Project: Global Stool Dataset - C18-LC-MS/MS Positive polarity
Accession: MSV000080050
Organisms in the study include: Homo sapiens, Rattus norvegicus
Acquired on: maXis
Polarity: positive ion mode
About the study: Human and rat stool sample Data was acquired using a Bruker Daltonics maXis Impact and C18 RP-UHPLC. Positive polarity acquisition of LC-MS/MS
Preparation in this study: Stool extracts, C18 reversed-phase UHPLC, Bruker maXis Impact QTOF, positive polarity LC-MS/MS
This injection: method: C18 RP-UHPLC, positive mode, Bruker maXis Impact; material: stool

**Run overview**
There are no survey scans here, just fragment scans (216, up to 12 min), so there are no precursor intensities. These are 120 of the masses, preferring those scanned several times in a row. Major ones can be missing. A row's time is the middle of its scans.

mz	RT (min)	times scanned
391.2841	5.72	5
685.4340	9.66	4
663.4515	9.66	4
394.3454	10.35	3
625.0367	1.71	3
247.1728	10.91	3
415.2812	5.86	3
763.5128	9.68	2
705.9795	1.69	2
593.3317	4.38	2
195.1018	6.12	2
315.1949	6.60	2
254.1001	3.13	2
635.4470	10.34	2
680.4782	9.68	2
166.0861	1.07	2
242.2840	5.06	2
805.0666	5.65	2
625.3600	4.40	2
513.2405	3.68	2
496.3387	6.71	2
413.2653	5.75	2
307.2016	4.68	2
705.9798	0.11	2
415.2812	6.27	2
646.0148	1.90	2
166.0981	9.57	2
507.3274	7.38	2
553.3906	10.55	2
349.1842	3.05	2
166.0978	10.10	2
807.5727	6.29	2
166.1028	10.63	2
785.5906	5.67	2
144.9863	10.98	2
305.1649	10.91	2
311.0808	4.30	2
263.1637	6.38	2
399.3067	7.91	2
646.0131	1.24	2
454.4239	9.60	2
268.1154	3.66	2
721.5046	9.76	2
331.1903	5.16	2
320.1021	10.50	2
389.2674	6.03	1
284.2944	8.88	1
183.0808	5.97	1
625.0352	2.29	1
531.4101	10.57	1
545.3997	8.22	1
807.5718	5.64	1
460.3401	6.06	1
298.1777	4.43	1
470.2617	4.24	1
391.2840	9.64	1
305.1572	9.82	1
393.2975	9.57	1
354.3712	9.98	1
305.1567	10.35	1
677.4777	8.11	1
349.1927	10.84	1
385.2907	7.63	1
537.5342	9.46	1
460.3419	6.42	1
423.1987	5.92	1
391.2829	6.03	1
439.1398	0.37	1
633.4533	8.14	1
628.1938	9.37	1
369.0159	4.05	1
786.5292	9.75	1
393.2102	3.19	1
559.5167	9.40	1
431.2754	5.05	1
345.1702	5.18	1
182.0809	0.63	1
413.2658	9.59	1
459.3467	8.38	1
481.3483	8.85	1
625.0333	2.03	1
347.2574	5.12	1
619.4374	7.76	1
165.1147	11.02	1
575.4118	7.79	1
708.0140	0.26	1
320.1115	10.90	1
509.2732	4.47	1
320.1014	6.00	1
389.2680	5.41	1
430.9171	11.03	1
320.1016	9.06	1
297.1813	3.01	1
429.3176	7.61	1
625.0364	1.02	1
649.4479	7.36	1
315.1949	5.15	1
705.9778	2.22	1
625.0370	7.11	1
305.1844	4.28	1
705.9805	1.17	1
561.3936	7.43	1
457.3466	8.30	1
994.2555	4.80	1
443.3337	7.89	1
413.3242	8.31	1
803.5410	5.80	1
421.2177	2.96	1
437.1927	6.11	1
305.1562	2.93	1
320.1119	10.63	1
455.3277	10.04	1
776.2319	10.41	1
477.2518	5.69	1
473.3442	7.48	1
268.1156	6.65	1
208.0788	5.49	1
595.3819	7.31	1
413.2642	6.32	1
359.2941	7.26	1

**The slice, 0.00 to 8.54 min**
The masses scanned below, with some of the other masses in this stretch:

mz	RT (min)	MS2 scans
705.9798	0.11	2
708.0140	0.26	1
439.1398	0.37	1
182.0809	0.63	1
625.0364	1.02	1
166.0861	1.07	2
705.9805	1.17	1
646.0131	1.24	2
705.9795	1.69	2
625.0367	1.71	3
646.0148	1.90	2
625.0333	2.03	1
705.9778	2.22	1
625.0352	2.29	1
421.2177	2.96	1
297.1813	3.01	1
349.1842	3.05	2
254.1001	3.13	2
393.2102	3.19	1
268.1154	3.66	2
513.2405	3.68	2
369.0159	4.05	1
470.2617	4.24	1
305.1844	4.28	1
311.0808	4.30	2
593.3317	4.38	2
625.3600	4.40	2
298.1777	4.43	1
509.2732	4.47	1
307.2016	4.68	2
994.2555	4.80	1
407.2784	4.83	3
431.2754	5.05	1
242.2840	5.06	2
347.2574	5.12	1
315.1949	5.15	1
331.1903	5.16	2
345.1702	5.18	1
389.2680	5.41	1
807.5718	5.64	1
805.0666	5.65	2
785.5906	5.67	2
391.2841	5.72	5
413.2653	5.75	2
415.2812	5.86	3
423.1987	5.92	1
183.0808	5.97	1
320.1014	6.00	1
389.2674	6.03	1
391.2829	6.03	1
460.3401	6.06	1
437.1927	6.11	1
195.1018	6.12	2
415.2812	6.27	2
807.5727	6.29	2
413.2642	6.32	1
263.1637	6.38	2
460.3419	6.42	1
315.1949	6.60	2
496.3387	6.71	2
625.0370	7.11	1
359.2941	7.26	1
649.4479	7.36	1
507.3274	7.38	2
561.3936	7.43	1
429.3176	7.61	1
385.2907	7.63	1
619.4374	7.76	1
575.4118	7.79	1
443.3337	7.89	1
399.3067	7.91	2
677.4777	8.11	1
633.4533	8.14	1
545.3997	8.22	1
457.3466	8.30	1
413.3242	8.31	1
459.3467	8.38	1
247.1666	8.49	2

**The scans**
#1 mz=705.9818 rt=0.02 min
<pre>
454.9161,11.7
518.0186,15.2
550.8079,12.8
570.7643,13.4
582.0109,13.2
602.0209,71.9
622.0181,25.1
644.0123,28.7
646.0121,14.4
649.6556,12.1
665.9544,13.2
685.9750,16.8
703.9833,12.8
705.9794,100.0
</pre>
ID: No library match. No formula scored well. Neutral losses: HF to 685.9750.

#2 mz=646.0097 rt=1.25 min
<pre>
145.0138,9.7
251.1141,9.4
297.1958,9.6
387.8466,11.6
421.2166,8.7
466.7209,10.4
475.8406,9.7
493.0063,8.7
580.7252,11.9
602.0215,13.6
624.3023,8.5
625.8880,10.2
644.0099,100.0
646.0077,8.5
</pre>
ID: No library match. No formula scored well. Neutral losses: CO2 to 602.0215. Low-mass fragments fit 145.0138 C5H5O5+.

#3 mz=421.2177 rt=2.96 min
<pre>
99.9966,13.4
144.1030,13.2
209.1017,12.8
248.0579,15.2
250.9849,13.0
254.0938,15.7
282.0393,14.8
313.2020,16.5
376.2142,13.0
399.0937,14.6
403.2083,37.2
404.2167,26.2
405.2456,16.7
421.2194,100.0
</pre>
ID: Best ion formula, uncertain: C21H34NaO7+. A better scan would help confirm this. Some main peaks are unassigned, so the spectrum may be mixed.

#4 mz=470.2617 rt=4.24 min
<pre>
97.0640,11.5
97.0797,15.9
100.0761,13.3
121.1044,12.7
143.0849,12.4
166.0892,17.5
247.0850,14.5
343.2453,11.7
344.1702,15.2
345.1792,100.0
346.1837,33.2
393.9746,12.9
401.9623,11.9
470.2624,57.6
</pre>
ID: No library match. No formula scored well. Low-mass fragments fit 143.0849 C11H11+.

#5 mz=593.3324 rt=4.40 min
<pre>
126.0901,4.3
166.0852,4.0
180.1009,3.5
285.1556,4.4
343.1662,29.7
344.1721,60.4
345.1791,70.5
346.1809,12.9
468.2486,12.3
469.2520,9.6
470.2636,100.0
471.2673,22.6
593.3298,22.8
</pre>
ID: Ion C33H45N4O6+, likely [M+H]+ of C33H44N4O6; structure open.
Peak assignments:
- 126.0901 C7H12NO+
- 285.1556 C12H21N4O4+
- 345.1791 C19H25N2O4+
- 470.2636 C26H36N3O5+ (loss of C7H9NO)
- 593.3298 precursor
Chance of each structure for C33H44N4O6 [M+H]+:
- Urobilinogen, CCC1=C(C)C(Cc2[nH]c(Cc3[nH]c(CC4NC(=O)C(C)=C4CC)c(C)c3CCC(=O)O)c(CCC(=O)O)c2C)NC1=O, p=0.49
- CCC1=C(C)C(Cc2[nH]c(Cc3[nH]c(CC4NC(=O)C(CC)=C4C)c(C)c3CCC(=O)O)c(CCC(=O)O)c2C)NC1=O, p=0.03
- CCC=C(C)C(Cc1[nH]c(C=C2N=C(CC3NC(=O)C(C)=C3CC)C(C)=C2CCC(=O)O)c(CCC(=O)O)c1C)NC=O, p=0.03
- other, p=0.45

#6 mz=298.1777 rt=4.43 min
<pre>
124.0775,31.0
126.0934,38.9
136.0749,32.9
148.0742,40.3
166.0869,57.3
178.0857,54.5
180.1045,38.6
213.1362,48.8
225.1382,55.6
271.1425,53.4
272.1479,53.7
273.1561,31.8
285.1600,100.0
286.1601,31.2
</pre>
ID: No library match. No formula scored well.

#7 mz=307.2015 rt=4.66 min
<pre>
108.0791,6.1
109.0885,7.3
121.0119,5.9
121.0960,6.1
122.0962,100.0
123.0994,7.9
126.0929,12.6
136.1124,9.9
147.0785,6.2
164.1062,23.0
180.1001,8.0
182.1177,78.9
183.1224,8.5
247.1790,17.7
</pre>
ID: Best ion formula, uncertain: C17H27N2O3+.
Peak assignments:
- 121.0960 C4H13N2O2+ (loss of C13H14O)
- 122.0962 C8H12N+ (loss of C9H15NO3)
- 136.1124 C9H14N+ (loss of C8H13NO3)
- 164.1062 C10H14NO+ (loss of C7H13NO2)
- 180.1001 C10H14NO2+ (loss of C7H13NO)
- 182.1177 C10H16NO2+ (loss of C7H11NO)
- 247.1790 C15H23N2O+ (loss of C2H4O2)

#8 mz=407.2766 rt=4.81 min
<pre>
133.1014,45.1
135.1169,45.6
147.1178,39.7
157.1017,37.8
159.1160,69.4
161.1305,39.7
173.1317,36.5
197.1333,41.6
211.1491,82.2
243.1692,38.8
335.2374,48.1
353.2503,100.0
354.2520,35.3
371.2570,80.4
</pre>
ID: Ion C24H39O5+, likely [M+H]+ of C24H38O5; structure open.

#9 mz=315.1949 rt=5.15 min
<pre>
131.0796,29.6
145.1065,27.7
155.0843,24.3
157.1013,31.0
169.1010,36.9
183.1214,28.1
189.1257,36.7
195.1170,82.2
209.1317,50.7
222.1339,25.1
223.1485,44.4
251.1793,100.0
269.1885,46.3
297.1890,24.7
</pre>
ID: Ion C20H27O3+, likely [M+H]+ of C20H26O3; structure open.
Peak assignments:
- 155.0843 C12H11+ (loss of C8H16O3)
- 157.1013 C12H13+ (loss of C8H14O3)
- 169.1010 C13H13+ (loss of C7H14O3)
- 189.1257 C13H17O+ (loss of C7H10O2)
- 195.1170 C15H15+ (loss of C5H12O3)
- 209.1317 C16H17+ (loss of C4H10O3)
- 223.1485 C17H19+ (loss of C3H8O3)
- 251.1793 C19H23+ (loss of CH2O2 + H2O)
- 269.1885 C19H25O+ (loss of CH2O2)

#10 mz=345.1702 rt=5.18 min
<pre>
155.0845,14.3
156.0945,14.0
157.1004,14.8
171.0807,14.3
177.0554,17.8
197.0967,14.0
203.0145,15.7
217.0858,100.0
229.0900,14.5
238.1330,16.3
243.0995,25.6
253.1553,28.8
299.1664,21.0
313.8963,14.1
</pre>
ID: Composition C20H25O5+; not identified further. Some main peaks are unassigned, so the spectrum may be mixed.

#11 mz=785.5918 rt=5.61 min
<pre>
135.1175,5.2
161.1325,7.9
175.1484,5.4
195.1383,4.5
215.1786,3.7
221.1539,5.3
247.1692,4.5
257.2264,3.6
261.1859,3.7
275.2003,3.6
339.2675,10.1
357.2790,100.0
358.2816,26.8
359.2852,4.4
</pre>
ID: Composition C48H81O8+; not identified further.
Peak assignments:
- 135.1175 C10H15+
- 161.1325 C12H17+
- 175.1484 C13H19+
- 195.1383 C12H19O2+
- 221.1539 C14H21O2+
- 247.1692 C16H23O2+
- 339.2675 C24H35O+
- 357.2790 C24H37O2+

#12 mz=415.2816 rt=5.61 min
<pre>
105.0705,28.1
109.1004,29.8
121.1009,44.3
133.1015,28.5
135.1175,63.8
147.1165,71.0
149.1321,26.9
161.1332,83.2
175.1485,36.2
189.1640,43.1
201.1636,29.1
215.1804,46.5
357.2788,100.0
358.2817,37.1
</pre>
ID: Composition C24H40NaO4+; not identified further.
Peak assignments:
- 105.0705 C8H9+
- 109.1004 C8H13+
- 121.1009 C9H13+
- 133.1015 C10H13+
- 135.1175 C10H15+
- 147.1165 C11H15+
- 149.1321 C11H17+
- 161.1332 C12H17+
- 175.1485 C13H19+
- 189.1640 C14H21+
- 201.1636 C15H21+
- 215.1804 C16H23+
- 357.2788 C24H37O2+

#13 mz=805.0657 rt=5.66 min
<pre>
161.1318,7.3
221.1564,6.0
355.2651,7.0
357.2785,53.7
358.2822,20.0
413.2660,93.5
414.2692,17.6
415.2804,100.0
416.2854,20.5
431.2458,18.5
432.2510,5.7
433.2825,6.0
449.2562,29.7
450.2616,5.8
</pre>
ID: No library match. No formula scored well. Low-mass fragments fit 161.1318 C12H17+.

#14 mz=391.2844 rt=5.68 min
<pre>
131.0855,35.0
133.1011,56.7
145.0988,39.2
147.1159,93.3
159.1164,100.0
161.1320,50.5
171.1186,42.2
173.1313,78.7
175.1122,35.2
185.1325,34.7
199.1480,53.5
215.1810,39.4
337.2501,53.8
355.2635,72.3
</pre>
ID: Composition C24H39O4+; not identified further. May be an in-source fragment.
Peak assignments:
- 131.0855 C10H11+
- 133.1011 C10H13+
- 147.1159 C11H15+
- 159.1164 C12H15+
- 161.1320 C12H17+
- 173.1313 C13H17+
- 175.1122 C12H15O+
- 185.1325 C14H17+
- 199.1480 C15H19+ (loss of C9H20O4)
- 337.2501 C24H33O+ (loss of 3 H2O)
- 355.2635 C24H35O2+ (loss of 2 H2O)

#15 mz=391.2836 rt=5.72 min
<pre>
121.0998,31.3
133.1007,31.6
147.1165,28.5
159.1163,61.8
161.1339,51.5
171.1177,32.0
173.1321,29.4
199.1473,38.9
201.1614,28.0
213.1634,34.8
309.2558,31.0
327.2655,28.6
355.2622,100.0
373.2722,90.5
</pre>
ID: Composition C24H39O4+; not identified further. May be an in-source fragment.
Peak assignments:
- 121.0998 C9H13+
- 133.1007 C10H13+
- 147.1165 C11H15+
- 159.1163 C12H15+
- 171.1177 C13H15+
- 173.1321 C13H17+
- 199.1473 C15H19+ (loss of C9H20O4)
- 213.1634 C16H21+ (loss of C8H18O4)
- 309.2558 C23H33+
- 327.2655 C23H35O+ (loss of CH2O2 + H2O)
- 355.2622 C24H35O2+ (loss of 2 H2O)
- 373.2722 C24H37O3+ (loss of H2O)

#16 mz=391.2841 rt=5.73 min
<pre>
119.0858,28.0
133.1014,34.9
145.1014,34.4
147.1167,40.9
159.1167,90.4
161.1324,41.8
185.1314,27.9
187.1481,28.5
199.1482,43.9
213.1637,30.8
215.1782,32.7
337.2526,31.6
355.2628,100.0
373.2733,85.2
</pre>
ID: Composition C24H39O4+; not identified further. Class: Steroids and steroid derivatives. May be an in-source fragment.
Peak assignments:
- 119.0858 C9H11+
- 133.1014 C10H13+
- 145.1014 C11H13+
- 147.1167 C11H15+
- 159.1167 C12H15+
- 161.1324 C12H17+
- 185.1314 C14H17+
- 187.1481 C14H19+
- 199.1482 C15H19+ (loss of C9H20O4)
- 213.1637 C16H21+ (loss of C8H18O4)
- 215.1782 C16H23+ (loss of C8H16O4)
- 337.2526 C24H33O+ (loss of 3 H2O)
- 355.2628 C24H35O2+ (loss of 2 H2O)
- 373.2733 C24H37O3+ (loss of H2O)

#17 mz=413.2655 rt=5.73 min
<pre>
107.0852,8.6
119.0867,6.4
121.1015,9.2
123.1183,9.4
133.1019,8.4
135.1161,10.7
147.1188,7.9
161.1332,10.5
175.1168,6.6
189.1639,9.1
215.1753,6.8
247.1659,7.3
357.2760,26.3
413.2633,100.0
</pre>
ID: Ion C24H38NaO4+, likely [M+Na]+ of C24H38O4; structure open.
Peak assignments:
- 107.0852 C8H11+
- 121.1015 C9H13+
- 133.1019 C10H13+
- 135.1161 C10H15+
- 161.1332 C12H17+
- 189.1639 C14H21+
- 247.1659 C14H24NaO2+ (loss of C10H14O2)
- 413.2633 precursor

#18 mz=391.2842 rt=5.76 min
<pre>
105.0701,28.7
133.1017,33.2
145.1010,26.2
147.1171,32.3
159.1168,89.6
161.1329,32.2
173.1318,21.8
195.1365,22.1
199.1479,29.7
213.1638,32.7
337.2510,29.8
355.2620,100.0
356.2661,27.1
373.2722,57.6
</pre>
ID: Elutes with scan 17, and together they fit one molecule, C24H38O4, as [M+Na]+ there and [M+H]+ here. The ion is then C24H39O4+.
Peak assignments:
- 105.0701 C8H9+
- 133.1017 C10H13+
- 145.1010 C11H13+
- 147.1171 C11H15+
- 159.1168 C12H15+
- 161.1329 C12H17+
- 173.1318 C13H17+
- 195.1365 C12H19O2+ (loss of C12H20O2)
- 199.1479 C15H19+ (loss of C9H20O4)
- 213.1638 C16H21+ (loss of C8H18O4)
- 337.2510 C24H33O+ (loss of 3 H2O)
- 355.2620 C24H35O2+ (loss of 2 H2O)
- 373.2722 C24H37O3+ (loss of H2O)

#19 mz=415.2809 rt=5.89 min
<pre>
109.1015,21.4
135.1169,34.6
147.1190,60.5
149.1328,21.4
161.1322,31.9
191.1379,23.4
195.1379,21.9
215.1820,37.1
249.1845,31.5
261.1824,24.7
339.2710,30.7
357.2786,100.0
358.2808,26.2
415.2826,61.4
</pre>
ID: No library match. No formula scored well. Low-mass fragments fit 161.1322 C12H17+, 149.1328 C11H17+, 135.1169 C10H15+, 109.1015 C8H13+.

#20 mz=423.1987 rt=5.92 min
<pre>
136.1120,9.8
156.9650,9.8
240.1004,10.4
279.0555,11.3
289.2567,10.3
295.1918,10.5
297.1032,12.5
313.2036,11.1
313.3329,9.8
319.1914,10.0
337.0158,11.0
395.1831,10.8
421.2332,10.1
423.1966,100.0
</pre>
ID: Best ion formula, uncertain: C20H32NaO8+. Another ion of the same compound would help confirm this.

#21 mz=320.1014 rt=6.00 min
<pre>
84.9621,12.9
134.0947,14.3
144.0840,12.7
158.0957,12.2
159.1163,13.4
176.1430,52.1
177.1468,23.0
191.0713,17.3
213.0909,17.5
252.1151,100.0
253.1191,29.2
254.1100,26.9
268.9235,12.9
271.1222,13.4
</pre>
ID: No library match. No formula scored well. Low-mass fragments fit 159.1163 C12H15+, 158.0957 C11H12N+.

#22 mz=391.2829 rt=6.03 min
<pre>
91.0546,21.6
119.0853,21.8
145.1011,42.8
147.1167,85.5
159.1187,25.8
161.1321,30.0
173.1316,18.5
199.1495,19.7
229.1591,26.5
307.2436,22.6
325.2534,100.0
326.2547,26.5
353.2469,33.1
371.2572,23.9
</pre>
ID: [M+H]+ of C24H38O4; probably 12-Ketolithocholic acid, CC(CCC(=O)O)C1CCC2C3CCC4CC(O)CCC4(C)C3CC(=O)C12C or a near isomer.
Peak assignments:
- 91.0546 C7H7+
- 119.0853 C9H11+
- 145.1011 C11H13+
- 147.1167 C11H15+
- 161.1321 C12H17+
- 173.1316 C13H17+
- 229.1591 C16H21O+ (loss of C8H18O3)
- 307.2436 C23H31+
- 325.2534 C23H33O+
Chance of each structure for C24H38O4 [M+H]+:
- 12-Ketolithocholic acid, CC(CCC(=O)O)C1CCC2C3CCC4CC(O)CCC4(C)C3CC(=O)C12C, p=0.49
- 7beta-Hydroxy-12-oxo-5beta-cholan-24-oic Acid, CC(CCC(=O)O)C1CCC2C3C(O)CC4CCCCC4(C)C3CC(=O)C12C, p=0.04
- other, p=0.47

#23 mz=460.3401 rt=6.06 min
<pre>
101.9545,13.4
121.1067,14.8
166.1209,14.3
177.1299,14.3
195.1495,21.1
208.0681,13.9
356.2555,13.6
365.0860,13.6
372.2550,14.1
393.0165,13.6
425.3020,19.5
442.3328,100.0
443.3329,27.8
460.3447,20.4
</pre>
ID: Best ion formula, uncertain: C28H46NO4+. Some main peaks are unassigned, so the spectrum may be mixed.

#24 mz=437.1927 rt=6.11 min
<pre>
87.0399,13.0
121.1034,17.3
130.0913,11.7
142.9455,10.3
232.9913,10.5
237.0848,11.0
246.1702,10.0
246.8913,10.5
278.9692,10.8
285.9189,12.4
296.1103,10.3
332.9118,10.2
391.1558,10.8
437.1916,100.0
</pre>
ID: Best ion formula, uncertain: C24H30NaO6+. Another ion of the same compound would help confirm this. Some main peaks are unassigned, so the spectrum may be mixed.

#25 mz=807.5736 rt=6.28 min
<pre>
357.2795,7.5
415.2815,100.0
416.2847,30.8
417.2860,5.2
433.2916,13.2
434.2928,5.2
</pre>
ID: Composition C48H80NaO8+; not identified further.
Peak assignments:
- 357.2795 C24H37O2+

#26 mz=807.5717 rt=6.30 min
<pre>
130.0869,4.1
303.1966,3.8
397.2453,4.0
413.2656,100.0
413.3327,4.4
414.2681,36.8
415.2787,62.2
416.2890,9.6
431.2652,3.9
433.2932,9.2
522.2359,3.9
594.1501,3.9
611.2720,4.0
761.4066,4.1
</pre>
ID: Composition C48H80NaO8+; not identified further. A better scan would help confirm this.
Peak assignments:
- 415.2787 C24H40NaO4+

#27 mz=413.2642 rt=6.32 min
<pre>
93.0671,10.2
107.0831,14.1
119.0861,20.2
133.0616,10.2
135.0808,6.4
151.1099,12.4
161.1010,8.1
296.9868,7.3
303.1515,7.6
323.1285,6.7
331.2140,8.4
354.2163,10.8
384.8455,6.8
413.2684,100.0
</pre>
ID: Best ion formula, uncertain: C24H38NaO4+. A better scan would help confirm this.

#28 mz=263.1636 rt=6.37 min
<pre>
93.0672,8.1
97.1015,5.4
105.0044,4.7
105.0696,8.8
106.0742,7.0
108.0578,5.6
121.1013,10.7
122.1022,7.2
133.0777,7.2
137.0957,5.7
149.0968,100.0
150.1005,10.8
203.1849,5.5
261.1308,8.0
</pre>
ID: Ion C16H23O3+, likely [M+H]+ of C16H22O3; structure open.
Peak assignments:
- 97.1015 C7H13+ (loss of C9H10O3)
- 105.0696 C8H9+ (loss of C8H14O3)
- 121.1013 C9H13+ (loss of C7H10O3)
- 137.0957 C9H13O+ (loss of C7H10O2)
- 149.0968 C10H13O+ (loss of C6H10O2)

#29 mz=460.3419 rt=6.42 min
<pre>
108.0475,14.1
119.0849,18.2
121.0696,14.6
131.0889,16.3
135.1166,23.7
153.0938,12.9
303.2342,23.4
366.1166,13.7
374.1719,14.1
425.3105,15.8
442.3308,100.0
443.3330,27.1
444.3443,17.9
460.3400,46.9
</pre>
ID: Best ion formula, uncertain: C28H46NO4+. Some main peaks are unassigned, so the spectrum may be mixed.

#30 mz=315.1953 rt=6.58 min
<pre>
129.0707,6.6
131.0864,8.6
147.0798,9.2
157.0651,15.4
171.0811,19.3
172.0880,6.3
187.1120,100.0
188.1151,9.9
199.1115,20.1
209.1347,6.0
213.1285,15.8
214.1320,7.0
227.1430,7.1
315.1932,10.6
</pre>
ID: [M+H]+ of 1,4a-dimethyl-9-oxo-7-propan-2-yl-3,4,10,10a-tetrahydro-2H-phenanthrene-1-carboxylic acid (C20H26O3); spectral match. c1(C(C)C)ccc2c(c1)C(=O)CC1C(C)(C(=O)O)CCCC21C.
Peak assignments:
- 129.0707 C10H9+ (loss of C10H18O3)
- 131.0864 C10H11+ (loss of C10H16O3)
- 147.0798 C10H11O+ (loss of C10H16O2)
- 157.0651 C11H9O+ (loss of C9H18O2)
- 171.0811 C12H11O+ (loss of C8H16O2)
- 187.1120 C13H15O+ (loss of C7H12O2)
- 199.1115 C14H15O+ (loss of C6H12O2)
- 213.1285 C15H17O+ (loss of C5H10O2)
- 227.1430 C16H19O+ (loss of C4H8O2)
- 315.1932 precursor

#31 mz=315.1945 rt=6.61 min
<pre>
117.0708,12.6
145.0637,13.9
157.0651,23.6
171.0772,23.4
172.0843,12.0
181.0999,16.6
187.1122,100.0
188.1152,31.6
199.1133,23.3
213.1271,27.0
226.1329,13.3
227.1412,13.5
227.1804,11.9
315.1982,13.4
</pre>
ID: [M+H]+ of C20H26O3; a weak lead is CC(C)c1ccc2c(c1)C(=O)CC1C(C)(C(=O)O)CCCC21C or something close to it.
Peak assignments:
- 117.0708 C9H9+ (loss of C11H18O3)
- 145.0637 C10H9O+ (loss of C10H18O2)
- 157.0651 C11H9O+ (loss of C9H18O2)
- 181.0999 C14H13+ (loss of C6H14O3)
- 187.1122 C13H15O+ (loss of C7H12O2)
- 213.1271 C15H17O+ (loss of C5H10O2)
- 227.1412 C16H19O+ (loss of C4H8O2)
- 227.1804 C17H23+ (loss of C3H4O3)
- 315.1982 precursor
Chance of each structure for C20H26O3 [M+H]+:
- CC(C)c1ccc2c(c1)C(=O)CC1C(C)(C(=O)O)CCCC21C, p=0.47
- CC(C)c1ccc2c(c1)C(=O)CC1C(C)(C)CCCC21C(=O)O, p=0.03
- other, p=0.50

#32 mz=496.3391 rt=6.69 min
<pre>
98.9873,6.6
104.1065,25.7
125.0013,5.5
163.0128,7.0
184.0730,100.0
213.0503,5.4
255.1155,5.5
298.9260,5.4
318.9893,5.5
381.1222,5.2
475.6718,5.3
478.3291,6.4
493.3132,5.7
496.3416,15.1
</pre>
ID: Level 3: LPC 16:0 | C24H50NO7P | [M+H]+.
Peak assignments:
- 104.1065 C5H14NO+
- 184.0730 C5H15NO4P+
- 213.0503 C6H14O6P+
- 478.3291 C24H49NO6P+ (loss of H2O)
- 496.3416 precursor

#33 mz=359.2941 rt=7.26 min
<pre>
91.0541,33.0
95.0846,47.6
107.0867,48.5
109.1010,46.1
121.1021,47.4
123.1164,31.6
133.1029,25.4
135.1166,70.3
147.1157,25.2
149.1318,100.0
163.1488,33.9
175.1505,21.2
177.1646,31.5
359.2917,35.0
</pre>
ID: Tentatively Lithocholic acid, CC(CCC(=O)O)C1CCC2C3CCC4CC(O)CCC4(C)C3CCC12C (C24H40O3, [M+H-H2O]+).
Peak assignments:
- 91.0541 C7H7+
- 95.0846 C7H11+
- 109.1010 C8H13+
- 121.1021 C9H13+
- 123.1164 C9H15+
- 135.1166 C10H15+
- 147.1157 C11H15+
- 149.1318 C11H17+
- 163.1488 C12H19+ (loss of C12H20O2)
- 177.1646 C13H21+ (loss of C11H18O2)
- 359.2917 precursor
Chance of each structure for C24H40O3 [M+H-H2O]+:
- Lithocholic acid, CC(CCC(=O)O)C1CCC2C3CCC4CC(O)CCC4(C)C3CCC12C, p=0.58
- CC(CCC(=O)O)C1CCC2C3CCC4CCCC(O)C4(C)C3CCC12C, p=0.04
- 7alpha-Hydroxy-5beta-cholan-24-oic Acid, CC(CCC(=O)O)C1CCC2C3C(O)CC4CCCCC4(C)C3CCC12C, p=0.03
- other, p=0.35

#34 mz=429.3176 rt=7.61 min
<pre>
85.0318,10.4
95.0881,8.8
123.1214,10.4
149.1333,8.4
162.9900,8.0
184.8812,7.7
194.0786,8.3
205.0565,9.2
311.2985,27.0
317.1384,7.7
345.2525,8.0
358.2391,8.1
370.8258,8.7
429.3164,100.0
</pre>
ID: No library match. No formula scored well. Low-mass fragments fit 149.1333 C11H17+.

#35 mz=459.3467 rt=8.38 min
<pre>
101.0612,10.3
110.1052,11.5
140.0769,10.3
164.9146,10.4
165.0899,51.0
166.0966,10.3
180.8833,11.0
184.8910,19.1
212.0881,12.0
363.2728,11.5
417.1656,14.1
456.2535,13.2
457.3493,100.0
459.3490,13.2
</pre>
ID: Best ion formula, uncertain: C29H47O4+. A better scan would help confirm this. Some main peaks are unassigned, so the spectrum may be mixed.

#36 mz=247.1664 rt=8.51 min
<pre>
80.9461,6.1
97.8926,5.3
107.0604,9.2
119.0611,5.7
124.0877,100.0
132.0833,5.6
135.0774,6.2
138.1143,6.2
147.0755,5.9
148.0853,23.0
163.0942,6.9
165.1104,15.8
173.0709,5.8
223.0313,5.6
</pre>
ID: Best ion formula, uncertain: C12H19N6+. A better scan would help confirm this.
Peak assignments:
- 107.0604 C6H7N2+ (loss of C6H12N4)
- 119.0611 C7H7N2+ (loss of C5H12N4)
- 124.0877 C6H10N3+ (loss of C6H9N3)
- 148.0853 C8H10N3+ (loss of C4H9N3)

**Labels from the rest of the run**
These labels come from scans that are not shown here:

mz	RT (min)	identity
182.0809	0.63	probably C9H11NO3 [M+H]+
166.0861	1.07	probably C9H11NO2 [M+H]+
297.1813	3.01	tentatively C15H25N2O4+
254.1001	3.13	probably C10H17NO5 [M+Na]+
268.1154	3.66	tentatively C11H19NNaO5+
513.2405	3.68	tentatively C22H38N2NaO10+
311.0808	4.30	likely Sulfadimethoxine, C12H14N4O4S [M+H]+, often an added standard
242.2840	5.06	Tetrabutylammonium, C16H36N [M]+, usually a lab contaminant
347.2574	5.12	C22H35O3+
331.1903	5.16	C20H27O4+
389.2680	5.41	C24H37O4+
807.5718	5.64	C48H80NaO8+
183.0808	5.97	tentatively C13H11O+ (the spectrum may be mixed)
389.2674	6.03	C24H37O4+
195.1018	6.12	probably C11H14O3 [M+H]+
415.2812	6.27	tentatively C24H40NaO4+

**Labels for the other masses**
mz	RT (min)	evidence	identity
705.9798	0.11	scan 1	unlabelled
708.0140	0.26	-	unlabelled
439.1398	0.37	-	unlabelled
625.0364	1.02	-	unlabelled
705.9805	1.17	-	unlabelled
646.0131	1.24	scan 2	unlabelled
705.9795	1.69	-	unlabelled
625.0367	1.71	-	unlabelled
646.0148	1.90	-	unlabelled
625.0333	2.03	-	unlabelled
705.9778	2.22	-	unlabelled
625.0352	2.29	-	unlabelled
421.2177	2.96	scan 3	tentatively C21H34NaO7+ (the spectrum may be mixed)
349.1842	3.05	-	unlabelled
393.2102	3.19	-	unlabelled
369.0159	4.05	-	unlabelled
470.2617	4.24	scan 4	unlabelled
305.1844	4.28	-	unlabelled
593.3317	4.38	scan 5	probably C33H44N4O6 [M+H]+
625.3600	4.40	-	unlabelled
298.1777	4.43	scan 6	unlabelled
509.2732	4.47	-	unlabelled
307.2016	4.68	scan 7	tentatively C17H27N2O3+
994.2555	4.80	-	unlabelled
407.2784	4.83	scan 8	probably C24H38O5 [M+H]+
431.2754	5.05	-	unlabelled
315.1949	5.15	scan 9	probably C20H26O3 [M+H]+
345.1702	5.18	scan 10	probably C20H25O5+ (the spectrum may be mixed)
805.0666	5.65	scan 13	unlabelled
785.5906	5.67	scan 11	C48H81O8+
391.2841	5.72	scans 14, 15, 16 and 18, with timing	probably [M+H]+ of the molecule that gives 413.2653 (C24H38O4)
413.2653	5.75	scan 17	probably C24H38O4 [M+Na]+
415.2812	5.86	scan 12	C24H40NaO4+
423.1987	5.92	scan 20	tentatively C20H32NaO8+
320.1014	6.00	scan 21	unlabelled
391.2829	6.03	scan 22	likely 12-Ketolithocholic acid or an isomer, C24H38O4 [M+H]+
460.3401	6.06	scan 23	tentatively C28H46NO4+ (the spectrum may be mixed)
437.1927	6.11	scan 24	tentatively C24H30NaO6+ (the spectrum may be mixed)
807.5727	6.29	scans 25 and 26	C48H80NaO8+
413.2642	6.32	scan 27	tentatively C24H38NaO4+
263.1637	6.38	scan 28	probably C16H22O3 [M+H]+
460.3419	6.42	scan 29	tentatively C28H46NO4+ (the spectrum may be mixed)
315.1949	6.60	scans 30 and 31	putatively 1,4a-dimethyl-9-oxo-7-propan-2-yl-3,4,10,10a-tetrahydro-2H-phenanthrene-1-carboxylic acid, C20H26O3 [M+H]+
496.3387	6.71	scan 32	LPC 16:0, C24H50NO7P [M+H]+
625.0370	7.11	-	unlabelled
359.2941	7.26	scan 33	tentatively Lithocholic acid, C24H40O3 [M+H-H2O]+
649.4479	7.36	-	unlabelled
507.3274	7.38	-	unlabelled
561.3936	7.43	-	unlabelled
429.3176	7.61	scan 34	unlabelled
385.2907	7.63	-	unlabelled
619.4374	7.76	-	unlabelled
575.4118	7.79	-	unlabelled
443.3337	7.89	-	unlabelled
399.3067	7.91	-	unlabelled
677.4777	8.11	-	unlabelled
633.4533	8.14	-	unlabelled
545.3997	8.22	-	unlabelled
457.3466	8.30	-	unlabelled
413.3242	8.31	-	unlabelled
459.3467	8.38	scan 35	tentatively C29H47O4+ (the spectrum may be mixed)
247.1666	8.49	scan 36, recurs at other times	tentatively C12H19N6+ (perhaps background, or a peak's tail)

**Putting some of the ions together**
- At 5.75 min, 2 masses probably come from one molecule, C24H38O4: 413.2653 [M+Na]+ and 391.2841 [M+H]+.